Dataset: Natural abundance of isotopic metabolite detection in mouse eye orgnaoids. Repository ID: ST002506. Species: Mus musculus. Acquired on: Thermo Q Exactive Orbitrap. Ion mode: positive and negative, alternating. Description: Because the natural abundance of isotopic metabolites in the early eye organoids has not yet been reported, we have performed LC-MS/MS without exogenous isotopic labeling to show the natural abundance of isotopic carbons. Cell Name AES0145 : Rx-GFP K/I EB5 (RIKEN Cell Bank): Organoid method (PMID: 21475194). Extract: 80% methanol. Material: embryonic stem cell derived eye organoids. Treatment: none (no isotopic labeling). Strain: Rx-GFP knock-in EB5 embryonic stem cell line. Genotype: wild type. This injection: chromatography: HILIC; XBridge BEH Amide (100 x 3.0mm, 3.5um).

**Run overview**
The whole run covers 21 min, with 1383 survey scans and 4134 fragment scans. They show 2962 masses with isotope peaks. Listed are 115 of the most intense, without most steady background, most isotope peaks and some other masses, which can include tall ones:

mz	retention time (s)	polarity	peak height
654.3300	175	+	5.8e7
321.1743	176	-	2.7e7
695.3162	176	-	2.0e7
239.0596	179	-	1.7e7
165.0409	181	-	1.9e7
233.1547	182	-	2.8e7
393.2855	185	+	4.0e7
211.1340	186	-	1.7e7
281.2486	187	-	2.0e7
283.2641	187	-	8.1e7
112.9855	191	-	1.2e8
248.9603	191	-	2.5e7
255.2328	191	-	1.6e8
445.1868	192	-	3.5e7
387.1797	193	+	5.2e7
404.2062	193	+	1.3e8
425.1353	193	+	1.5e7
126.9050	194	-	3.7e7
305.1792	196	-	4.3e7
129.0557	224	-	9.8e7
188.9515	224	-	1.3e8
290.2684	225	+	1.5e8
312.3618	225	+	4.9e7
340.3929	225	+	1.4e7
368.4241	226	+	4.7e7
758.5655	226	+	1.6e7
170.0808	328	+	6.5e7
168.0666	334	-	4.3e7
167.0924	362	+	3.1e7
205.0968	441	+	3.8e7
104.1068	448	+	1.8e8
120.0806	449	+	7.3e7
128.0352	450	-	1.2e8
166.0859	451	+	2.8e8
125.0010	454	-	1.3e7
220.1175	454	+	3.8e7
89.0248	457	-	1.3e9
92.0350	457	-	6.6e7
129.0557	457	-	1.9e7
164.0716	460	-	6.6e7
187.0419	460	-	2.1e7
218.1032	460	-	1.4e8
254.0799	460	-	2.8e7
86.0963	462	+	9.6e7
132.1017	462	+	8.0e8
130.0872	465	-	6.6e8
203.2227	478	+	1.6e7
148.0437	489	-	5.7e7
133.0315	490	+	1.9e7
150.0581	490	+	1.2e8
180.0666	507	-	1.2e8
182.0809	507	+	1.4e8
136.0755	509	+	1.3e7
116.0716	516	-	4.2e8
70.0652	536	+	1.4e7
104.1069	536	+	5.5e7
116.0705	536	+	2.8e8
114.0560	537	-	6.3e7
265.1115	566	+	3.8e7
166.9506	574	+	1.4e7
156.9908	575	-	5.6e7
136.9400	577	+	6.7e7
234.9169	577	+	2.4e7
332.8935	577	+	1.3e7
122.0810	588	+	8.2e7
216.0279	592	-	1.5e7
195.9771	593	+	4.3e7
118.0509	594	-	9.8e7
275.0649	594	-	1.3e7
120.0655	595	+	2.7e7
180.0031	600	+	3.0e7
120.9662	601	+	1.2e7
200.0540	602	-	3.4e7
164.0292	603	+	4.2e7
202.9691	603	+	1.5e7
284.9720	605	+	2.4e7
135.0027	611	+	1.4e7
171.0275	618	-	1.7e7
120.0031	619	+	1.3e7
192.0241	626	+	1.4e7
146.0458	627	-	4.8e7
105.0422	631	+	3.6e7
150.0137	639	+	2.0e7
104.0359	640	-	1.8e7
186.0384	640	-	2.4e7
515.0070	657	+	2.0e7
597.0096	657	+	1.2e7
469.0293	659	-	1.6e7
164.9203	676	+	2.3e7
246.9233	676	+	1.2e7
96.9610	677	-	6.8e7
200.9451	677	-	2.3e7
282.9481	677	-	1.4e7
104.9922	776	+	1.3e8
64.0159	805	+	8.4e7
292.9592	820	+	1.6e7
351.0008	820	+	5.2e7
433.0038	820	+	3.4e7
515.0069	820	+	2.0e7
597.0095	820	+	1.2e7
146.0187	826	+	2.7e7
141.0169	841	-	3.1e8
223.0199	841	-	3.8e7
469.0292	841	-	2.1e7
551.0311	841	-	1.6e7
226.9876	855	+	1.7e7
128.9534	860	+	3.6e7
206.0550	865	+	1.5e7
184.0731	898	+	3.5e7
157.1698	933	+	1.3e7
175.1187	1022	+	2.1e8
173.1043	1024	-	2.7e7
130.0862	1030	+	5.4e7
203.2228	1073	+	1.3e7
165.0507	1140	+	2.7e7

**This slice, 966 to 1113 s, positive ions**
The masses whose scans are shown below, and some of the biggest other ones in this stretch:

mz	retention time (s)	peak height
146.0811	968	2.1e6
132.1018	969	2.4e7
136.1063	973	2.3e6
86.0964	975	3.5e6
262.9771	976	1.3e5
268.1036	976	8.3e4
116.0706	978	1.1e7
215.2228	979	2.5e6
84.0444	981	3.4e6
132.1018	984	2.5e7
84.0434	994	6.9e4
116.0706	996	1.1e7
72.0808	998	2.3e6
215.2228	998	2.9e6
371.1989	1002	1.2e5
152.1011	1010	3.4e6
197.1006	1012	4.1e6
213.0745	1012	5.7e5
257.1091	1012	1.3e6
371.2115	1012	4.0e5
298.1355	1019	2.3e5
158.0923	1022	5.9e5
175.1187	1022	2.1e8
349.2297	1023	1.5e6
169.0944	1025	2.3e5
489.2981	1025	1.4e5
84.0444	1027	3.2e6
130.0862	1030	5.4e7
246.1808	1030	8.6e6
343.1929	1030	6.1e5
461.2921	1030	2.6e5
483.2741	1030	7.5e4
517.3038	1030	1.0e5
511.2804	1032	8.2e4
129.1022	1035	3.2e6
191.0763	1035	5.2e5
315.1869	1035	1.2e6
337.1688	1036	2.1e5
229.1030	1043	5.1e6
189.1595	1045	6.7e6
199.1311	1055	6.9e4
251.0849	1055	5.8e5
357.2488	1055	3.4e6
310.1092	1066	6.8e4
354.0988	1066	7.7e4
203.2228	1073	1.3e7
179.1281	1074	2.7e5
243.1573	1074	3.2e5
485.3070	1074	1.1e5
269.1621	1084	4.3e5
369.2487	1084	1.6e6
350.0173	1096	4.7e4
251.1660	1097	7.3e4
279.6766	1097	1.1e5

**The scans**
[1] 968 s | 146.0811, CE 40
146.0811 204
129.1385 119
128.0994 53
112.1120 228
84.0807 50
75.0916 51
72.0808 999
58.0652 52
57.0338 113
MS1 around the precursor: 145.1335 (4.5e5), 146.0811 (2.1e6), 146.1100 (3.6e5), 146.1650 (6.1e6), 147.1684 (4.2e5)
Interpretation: C6H12NO3+; most likely C6H11NO3 as [M+H]+. No structure assigned. Likely class: Carboxylic acids and derivatives.
Peak assignments: m/z 57.0338 C3H5O+ (loss of C3H7NO2); m/z 58.0652 C3H8N+ (loss of C3H4O3); m/z 72.0808 C4H10N+ (loss of C2H2O3); m/z 84.0807 C5H10N+ (loss of CH2O3); m/z 146.0811 C6H12NO3+ (precursor)

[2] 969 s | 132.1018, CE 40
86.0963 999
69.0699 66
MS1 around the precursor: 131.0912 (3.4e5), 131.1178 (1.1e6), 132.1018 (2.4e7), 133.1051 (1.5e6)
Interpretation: C6H14NO2+; most likely C6H13NO2 as [M+H]+. No structure assigned. Likely class: Carboxylic acids and derivatives.
Peak assignments: m/z 69.0699 C5H9+ (loss of CH5NO2); m/z 86.0963 C5H12N+ (loss of CH2O2)
Candidates for C6H13NO2 [M+H]+, with the chance of each: 0.23 Isoleucine, CCC(C)C(N)C(=O)O; 0.12 Leucine, CC(C)CC(N)C(=O)O; 0.04 Norleucine, CCCCC(N)C(=O)O; 0.61 not listed

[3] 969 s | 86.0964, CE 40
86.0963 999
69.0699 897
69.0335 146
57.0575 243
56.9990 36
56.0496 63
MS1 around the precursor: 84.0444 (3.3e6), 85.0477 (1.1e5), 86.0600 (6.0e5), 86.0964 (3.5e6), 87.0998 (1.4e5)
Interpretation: Ion formula C5H12N+; adduct and structure open.
Peak assignments: m/z 56.0496 C3H6N+ (loss of C2H6); m/z 69.0699 C5H9+ (loss of NH3); m/z 86.0963 C5H12N+ (precursor)

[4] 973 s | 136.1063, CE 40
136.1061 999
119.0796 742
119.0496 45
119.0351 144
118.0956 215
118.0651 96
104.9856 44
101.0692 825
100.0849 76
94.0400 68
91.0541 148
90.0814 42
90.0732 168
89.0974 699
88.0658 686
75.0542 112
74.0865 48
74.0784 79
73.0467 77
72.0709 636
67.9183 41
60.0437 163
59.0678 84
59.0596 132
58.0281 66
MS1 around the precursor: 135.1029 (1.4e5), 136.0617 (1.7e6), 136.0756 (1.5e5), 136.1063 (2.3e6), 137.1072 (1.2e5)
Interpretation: Losses from the precursor: NH3 to 119.0796, H2O to 118.0956, H2O + NH3 to 101.0692.

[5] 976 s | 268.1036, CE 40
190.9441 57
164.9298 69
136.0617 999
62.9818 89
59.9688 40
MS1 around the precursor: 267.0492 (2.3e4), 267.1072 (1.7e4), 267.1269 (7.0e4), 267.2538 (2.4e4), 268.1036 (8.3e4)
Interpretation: Ion formula C10H14N5O4+; adduct and structure open.
Peak assignments: m/z 136.0617 C5H6N5+ (loss of C5H8O4)
Candidates for C10H13N5O4 [M+H]+, with the chance of each: 0.12 2-(hydroxymethyl)-5-(2-imino-1H-purin-9-yl)oxolane-3,4-diol, N=c1nc2c(c[nH]1)ncn2C1OC(CO)C(O)C1O; 0.08 Adenosine, Nc1ncnc2c1ncn2C1OC(CO)C(O)C1O; 0.04 2-(6-aminopurin-9-yl)oxane-3,4,5-triol, Nc1ncnc2c1ncn2C1OCC(O)C(O)C1O; 0.76 not listed

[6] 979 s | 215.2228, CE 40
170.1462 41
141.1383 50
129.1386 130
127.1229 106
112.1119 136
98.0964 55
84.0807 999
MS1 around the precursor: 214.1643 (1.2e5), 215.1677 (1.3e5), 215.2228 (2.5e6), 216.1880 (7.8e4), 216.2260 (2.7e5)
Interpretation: C11H27N4+; most likely C11H26N4 as [M+H]+. No structure assigned. Likely class: Organonitrogen compounds.
Peak assignments: m/z 84.0807 C5H10N+ (loss of C6H17N3); m/z 98.0964 C6H12N+ (loss of C5H15N3); m/z 112.1119 C7H14N+ (loss of C4H13N3); m/z 127.1229 C7H15N2+ (loss of C4H12N2); m/z 129.1386 C7H17N2+ (loss of C4H10N2); m/z 141.1383 C8H17N2+ (loss of C3H10N2)
Candidates for C11H26N4 [M+H]+, with the chance of each: 0.23 C=NCCCNCCCCNCCCN; 0.06 1,4,8,12-tetrazacyclopentadecane, C1CNCCCNCCNCCCNC1; 0.04 1,4,7,11-tetrazacyclopentadecane, C1CCNCCNCCNCCCNC1; 0.67 not listed

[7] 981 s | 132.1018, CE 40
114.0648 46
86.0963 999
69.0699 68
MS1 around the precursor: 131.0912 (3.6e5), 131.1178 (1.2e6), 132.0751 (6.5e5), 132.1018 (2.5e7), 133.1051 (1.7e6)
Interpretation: C6H14NO2+; most likely C6H13NO2 as [M+H]+. No structure assigned. Likely class: Carboxylic acids and derivatives.
Peak assignments: m/z 69.0699 C5H9+ (loss of CH5NO2); m/z 86.0963 C5H12N+ (loss of CH2O2)
Candidates for C6H13NO2 [M+H]+, with the chance of each: 0.23 Isoleucine, CCC(C)C(N)C(=O)O; 0.12 Leucine, CC(C)CC(N)C(=O)O; 0.04 Norleucine, CCCCC(N)C(=O)O; 0.61 not listed

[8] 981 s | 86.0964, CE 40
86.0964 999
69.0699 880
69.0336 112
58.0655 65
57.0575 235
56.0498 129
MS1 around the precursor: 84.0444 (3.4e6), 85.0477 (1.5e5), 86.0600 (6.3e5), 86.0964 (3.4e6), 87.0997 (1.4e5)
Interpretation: Ion formula C5H12N+; adduct and structure open.
Peak assignments: m/z 56.0498 C3H6N+ (loss of C2H6); m/z 58.0655 C3H8N+ (loss of C2H4); m/z 69.0699 C5H9+ (loss of NH3); m/z 86.0964 C5H12N+ (precursor)

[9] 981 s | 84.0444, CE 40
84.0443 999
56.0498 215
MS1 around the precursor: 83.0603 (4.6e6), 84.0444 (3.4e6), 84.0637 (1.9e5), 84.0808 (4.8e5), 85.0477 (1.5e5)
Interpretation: Ion formula C4H6NO+; adduct and structure open.
Peak assignments: m/z 56.0498 C3H6N+ (loss of CO); m/z 84.0443 C4H6NO+ (precursor)
Candidates for C4H5NO [M+H]+, with the chance of each: 0.07 3-methylideneazetidin-2-one, C=C1CNC1=O; 0.04 3-ethenylaziridin-2-one, C=CC1NC1=O; 0.04 allyl isocyanate, C=CCN=C=O; 0.85 not listed

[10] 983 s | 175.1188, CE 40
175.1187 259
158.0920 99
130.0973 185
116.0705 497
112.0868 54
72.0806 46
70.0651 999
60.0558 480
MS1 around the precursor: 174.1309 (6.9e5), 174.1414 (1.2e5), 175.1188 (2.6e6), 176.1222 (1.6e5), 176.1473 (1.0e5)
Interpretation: C6H14N4O2, seen as [M+H]+. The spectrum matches Arginine, N=C(N)NCCCC(N)C(=O)O (MSI level 2). Class: Organic acids and derivatives > Carboxylic acids and derivatives.
Peak assignments: m/z 70.0651 C4H8N+ (loss of C2H7N3O2); m/z 72.0806 C4H10N+ (loss of C2H5N3O2); m/z 112.0868 C5H10N3+ (loss of CH5NO2); m/z 116.0705 C5H10NO2+ (loss of CH5N3); m/z 130.0973 C5H12N3O+ (loss of CH3NO); m/z 158.0920 C6H12N3O2+ (loss of NH3); m/z 175.1187 C6H15N4O2+ (precursor)

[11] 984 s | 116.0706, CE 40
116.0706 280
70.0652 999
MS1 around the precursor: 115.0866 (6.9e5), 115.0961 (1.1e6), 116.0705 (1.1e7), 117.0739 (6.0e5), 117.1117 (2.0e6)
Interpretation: Ion formula C5H10NO2+; adduct and structure open. Possibly formed in the source.
Peak assignments: m/z 70.0652 C4H8N+ (loss of CH2O2); m/z 116.0706 C5H10NO2+ (precursor)

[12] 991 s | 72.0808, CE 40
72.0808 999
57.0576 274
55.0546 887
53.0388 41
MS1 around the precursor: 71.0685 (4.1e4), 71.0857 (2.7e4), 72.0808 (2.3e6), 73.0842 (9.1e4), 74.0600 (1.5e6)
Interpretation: Ion formula C4H10N+; adduct and structure open. Possibly formed in the source.
Peak assignments: m/z 55.0546 C4H7+ (loss of NH3); m/z 72.0808 C4H10N+ (precursor)

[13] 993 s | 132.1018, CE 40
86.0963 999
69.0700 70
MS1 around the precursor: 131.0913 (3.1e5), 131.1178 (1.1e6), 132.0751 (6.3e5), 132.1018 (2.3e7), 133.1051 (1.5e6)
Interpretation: C6H14NO2+; most likely C6H13NO2 as [M+H]+. No structure assigned. Likely class: Carboxylic acids and derivatives.
Peak assignments: m/z 69.0700 C5H9+ (loss of CH5NO2); m/z 86.0963 C5H12N+ (loss of CH2O2)
Candidates for C6H13NO2 [M+H]+, with the chance of each: 0.23 Isoleucine, CCC(C)C(N)C(=O)O; 0.12 Leucine, CC(C)CC(N)C(=O)O; 0.04 Norleucine, CCCCC(N)C(=O)O; 0.61 not listed

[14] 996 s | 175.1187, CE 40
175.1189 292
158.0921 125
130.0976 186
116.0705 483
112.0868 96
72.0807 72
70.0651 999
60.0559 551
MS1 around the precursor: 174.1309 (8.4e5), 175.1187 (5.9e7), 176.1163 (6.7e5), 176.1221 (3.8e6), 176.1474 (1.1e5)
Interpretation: Putatively Arginine (C6H14N4O2, [M+H]+): C(N)(CCCNC(=N)N)C(=O)O.
Peak assignments: m/z 70.0651 C4H8N+ (loss of C2H7N3O2); m/z 72.0807 C4H10N+ (loss of C2H5N3O2); m/z 112.0868 C5H10N3+ (loss of CH5NO2); m/z 116.0705 C5H10NO2+ (loss of CH5N3); m/z 130.0976 C5H12N3O+ (loss of CH3NO); m/z 158.0921 C6H12N3O2+ (loss of NH3); m/z 175.1189 C6H15N4O2+ (precursor)

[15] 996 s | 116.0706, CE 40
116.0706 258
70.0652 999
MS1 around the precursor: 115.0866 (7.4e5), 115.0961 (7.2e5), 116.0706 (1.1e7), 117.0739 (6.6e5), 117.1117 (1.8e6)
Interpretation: Ion formula C5H10NO2+; adduct and structure open. Possibly formed in the source.
Peak assignments: m/z 70.0652 C4H8N+ (loss of CH2O2); m/z 116.0706 C5H10NO2+ (precursor)

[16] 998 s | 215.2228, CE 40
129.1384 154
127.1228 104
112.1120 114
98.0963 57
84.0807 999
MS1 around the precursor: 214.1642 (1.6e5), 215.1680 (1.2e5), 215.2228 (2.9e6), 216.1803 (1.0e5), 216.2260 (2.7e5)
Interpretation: C11H27N4+; most likely C11H26N4 as [M+H]+. No structure assigned.
Peak assignments: m/z 84.0807 C5H10N+ (loss of C6H17N3); m/z 98.0963 C6H12N+ (loss of C5H15N3); m/z 112.1120 C7H14N+ (loss of C4H13N3); m/z 127.1228 C7H15N2+ (loss of C4H12N2); m/z 129.1384 C7H17N2+ (loss of C4H10N2)
Candidates for C11H26N4 [M+H]+, with the chance of each: 0.23 C=NCCCNCCCCNCCCN; 0.06 1,4,8,12-tetrazacyclopentadecane, C1CNCCCNCCNCCCNC1; 0.04 1,4,7,11-tetrazacyclopentadecane, C1CCNCCNCCNCCCNC1; 0.67 not listed

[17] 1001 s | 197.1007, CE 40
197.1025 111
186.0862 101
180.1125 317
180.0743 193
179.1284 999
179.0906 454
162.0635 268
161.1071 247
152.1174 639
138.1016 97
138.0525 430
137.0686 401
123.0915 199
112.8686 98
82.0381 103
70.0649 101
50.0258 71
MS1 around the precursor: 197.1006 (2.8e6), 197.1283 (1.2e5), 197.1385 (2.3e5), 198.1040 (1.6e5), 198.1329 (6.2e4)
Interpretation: Ion formula C6H14N4NaO2+; adduct and structure open. Some main peaks are unassigned, so the spectrum may be mixed.

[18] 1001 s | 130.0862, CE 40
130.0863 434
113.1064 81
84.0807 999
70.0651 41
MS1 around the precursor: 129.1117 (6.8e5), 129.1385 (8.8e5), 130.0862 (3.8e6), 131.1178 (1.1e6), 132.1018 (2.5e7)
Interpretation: Ion formula C6H12NO2+; adduct and structure open. Likely class: Carboxylic acids and derivatives.
Peak assignments: m/z 70.0651 C4H8N+ (loss of C2H4O2); m/z 84.0807 C5H10N+ (loss of CH2O2); m/z 130.0863 C6H12NO2+ (precursor)

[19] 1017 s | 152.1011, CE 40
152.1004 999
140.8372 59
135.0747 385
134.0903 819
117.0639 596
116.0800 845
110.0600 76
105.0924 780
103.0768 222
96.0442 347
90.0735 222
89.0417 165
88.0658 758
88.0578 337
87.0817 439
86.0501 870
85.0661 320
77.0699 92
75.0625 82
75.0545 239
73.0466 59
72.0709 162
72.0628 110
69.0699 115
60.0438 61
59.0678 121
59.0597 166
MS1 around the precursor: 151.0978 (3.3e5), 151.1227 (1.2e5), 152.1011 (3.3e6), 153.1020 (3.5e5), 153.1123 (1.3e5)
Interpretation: Losses from the precursor: NH3 to 135.0747, H2O to 134.0903, H2O + NH3 to 117.0639, 2 H2O to 116.0800. Small ions: 60.0438 C2H6NO+.

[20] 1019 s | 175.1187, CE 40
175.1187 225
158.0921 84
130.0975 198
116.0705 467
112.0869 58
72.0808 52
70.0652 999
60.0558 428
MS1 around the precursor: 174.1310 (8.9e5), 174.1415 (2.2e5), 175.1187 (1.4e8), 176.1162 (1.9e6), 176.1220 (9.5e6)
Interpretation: Level 2: Arginine | C6H14N4O2 | [M+H]+ | N=C(N)NCCCC(N)C(=O)O. Belongs to Organic acids and derivatives > Carboxylic acids and derivatives.
Peak assignments: m/z 70.0652 C4H8N+ (loss of C2H7N3O2); m/z 72.0808 C4H10N+ (loss of C2H5N3O2); m/z 112.0869 C5H10N3+ (loss of CH5NO2); m/z 116.0705 C5H10NO2+ (loss of CH5N3); m/z 130.0975 C5H12N3O+ (loss of CH3NO); m/z 158.0921 C6H12N3O2+ (loss of NH3); m/z 175.1187 C6H15N4O2+ (precursor)

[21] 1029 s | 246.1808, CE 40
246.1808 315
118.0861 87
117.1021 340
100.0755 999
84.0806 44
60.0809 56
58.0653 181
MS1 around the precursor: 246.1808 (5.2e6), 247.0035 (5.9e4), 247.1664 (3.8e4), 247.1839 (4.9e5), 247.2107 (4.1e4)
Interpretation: C11H24N3O3+; most likely C11H24N3O3 as [M]+. No structure assigned. Likely class: Carboxylic acids and derivatives.
Peak assignments: m/z 58.0653 C3H8N+ (loss of C8H16N2O3); m/z 60.0809 C3H10N+ (loss of C8H14N2O3); m/z 84.0806 C5H10N+ (loss of C6H14N2O3); m/z 100.0755 C5H10NO+ (loss of C6H14N2O2); m/z 117.1021 C5H13N2O+ (loss of C6H11NO2); m/z 118.0861 C5H12NO2+ (loss of C6H12N2O); m/z 246.1808 C11H24N3O3+ (precursor)
Candidates for C11H24N3O3 [M]+, with the chance of each: 0.22 C[N+](C)(C)CC(=O)NCCCCC(N)C(=O)O; 0.12 C[N+](C)(C)CC(=O)NC(CCCCN)C(=O)O (in silico); 0.66 not listed

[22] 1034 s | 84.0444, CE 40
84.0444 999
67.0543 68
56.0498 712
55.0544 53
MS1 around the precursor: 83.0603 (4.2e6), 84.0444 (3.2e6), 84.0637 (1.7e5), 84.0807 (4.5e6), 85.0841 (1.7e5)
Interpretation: C4H6NO+; most likely C4H5NO as [M+H]+. No structure assigned. The spectrum may be mixed.
Peak assignments: m/z 56.0498 C3H6N+ (loss of CO); m/z 84.0444 C4H6NO+ (precursor)

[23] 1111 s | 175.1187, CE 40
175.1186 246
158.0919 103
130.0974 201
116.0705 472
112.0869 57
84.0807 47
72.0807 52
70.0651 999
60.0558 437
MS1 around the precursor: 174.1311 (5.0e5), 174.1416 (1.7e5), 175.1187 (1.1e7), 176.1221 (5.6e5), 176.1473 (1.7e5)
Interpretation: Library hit: Arginine; C6H14N4O2; [M+H]+; C(=O)(O)C(N)CCCNC(=N)N. Isomers are not excluded.
Peak assignments: m/z 70.0651 C4H8N+ (loss of C2H7N3O2); m/z 72.0807 C4H10N+ (loss of C2H5N3O2); m/z 112.0869 C5H10N3+ (loss of CH5NO2); m/z 116.0705 C5H10NO2+ (loss of CH5N3); m/z 130.0974 C5H12N3O+ (loss of CH3NO); m/z 158.0919 C6H12N3O2+ (loss of NH3); m/z 175.1186 C6H15N4O2+ (precursor)

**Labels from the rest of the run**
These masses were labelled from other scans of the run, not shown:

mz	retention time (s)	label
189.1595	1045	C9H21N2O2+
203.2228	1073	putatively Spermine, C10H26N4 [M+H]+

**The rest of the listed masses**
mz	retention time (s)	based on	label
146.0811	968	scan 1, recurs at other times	probably C6H11NO3 [M+H]+ (perhaps background, or a peak's tail)
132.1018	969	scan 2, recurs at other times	probably C6H13NO2 [M+H]+ (perhaps background, or a peak's tail)
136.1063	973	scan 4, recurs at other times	unlabelled (perhaps background, or a peak's tail)
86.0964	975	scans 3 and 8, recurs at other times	C5H12N+ (perhaps background, or a peak's tail)
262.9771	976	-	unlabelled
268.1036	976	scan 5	C10H14N5O4+
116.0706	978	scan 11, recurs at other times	probably C5H10NO2+ (perhaps background, or a peak's tail)
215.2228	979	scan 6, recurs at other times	probably C11H26N4 [M+H]+ (perhaps background, or a peak's tail)
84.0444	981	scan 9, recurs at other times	C4H6NO+ (perhaps background, or a peak's tail)
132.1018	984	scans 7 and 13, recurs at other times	probably C6H13NO2 [M+H]+ (perhaps background, or a peak's tail)
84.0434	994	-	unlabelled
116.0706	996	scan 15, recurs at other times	probably C5H10NO2+ (perhaps background, or a peak's tail)
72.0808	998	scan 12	C4H10N+
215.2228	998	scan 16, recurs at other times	probably C11H26N4 [M+H]+ (perhaps background, or a peak's tail)
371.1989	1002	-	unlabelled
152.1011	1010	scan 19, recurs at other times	unlabelled (perhaps background, or a peak's tail)
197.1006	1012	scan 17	probably C6H14N4NaO2+ (the spectrum may be mixed), which with 213.0745 and 371.2115 fits [M+Na]+ of C6H14N4O2
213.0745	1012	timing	probably [M+K]+ of the molecule that gives 197.1006 (C6H14N4O2)
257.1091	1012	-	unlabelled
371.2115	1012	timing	probably [2M+Na]+ of the molecule that gives 197.1006 (C6H14N4O2)
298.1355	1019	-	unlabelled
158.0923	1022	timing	probably [M+H-NH3]+ of the molecule that gives 175.1187 (putatively Arginine)
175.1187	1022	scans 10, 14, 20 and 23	putatively Arginine, C6H14N4O2 [M+H]+
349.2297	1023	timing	probably [2M+H]+ of the molecule that gives 175.1187 (putatively Arginine)
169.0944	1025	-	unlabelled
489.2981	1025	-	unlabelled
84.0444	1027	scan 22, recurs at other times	probably C4H5NO [M+H]+ (the spectrum may be mixed) (perhaps background, or a peak's tail)
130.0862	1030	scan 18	C6H12NO2+
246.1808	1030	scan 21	probably C11H24N3O3 [M]+
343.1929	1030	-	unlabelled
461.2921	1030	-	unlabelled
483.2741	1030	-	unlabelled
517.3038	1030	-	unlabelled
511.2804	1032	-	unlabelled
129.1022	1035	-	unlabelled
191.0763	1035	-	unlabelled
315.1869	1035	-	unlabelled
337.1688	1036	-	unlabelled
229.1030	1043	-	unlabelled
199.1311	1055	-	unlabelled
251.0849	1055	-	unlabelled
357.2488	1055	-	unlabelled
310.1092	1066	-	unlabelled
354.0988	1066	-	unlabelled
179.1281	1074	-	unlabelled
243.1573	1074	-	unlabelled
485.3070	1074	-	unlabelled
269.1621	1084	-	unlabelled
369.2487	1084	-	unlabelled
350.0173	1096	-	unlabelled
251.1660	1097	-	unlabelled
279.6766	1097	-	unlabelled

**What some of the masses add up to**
- At 1012 s, 3 masses probably come from one molecule, C6H14N4O2: 197.1006 [M+Na]+, 213.0745 [M+K]+ and 371.2115 [2M+Na]+.
- At 1022 s, 3 masses probably come from one molecule, putatively Arginine (C6H14N4O2): 175.1187 [M+H]+, 349.2297 [2M+H]+ and 158.0923 [M+H-NH3]+.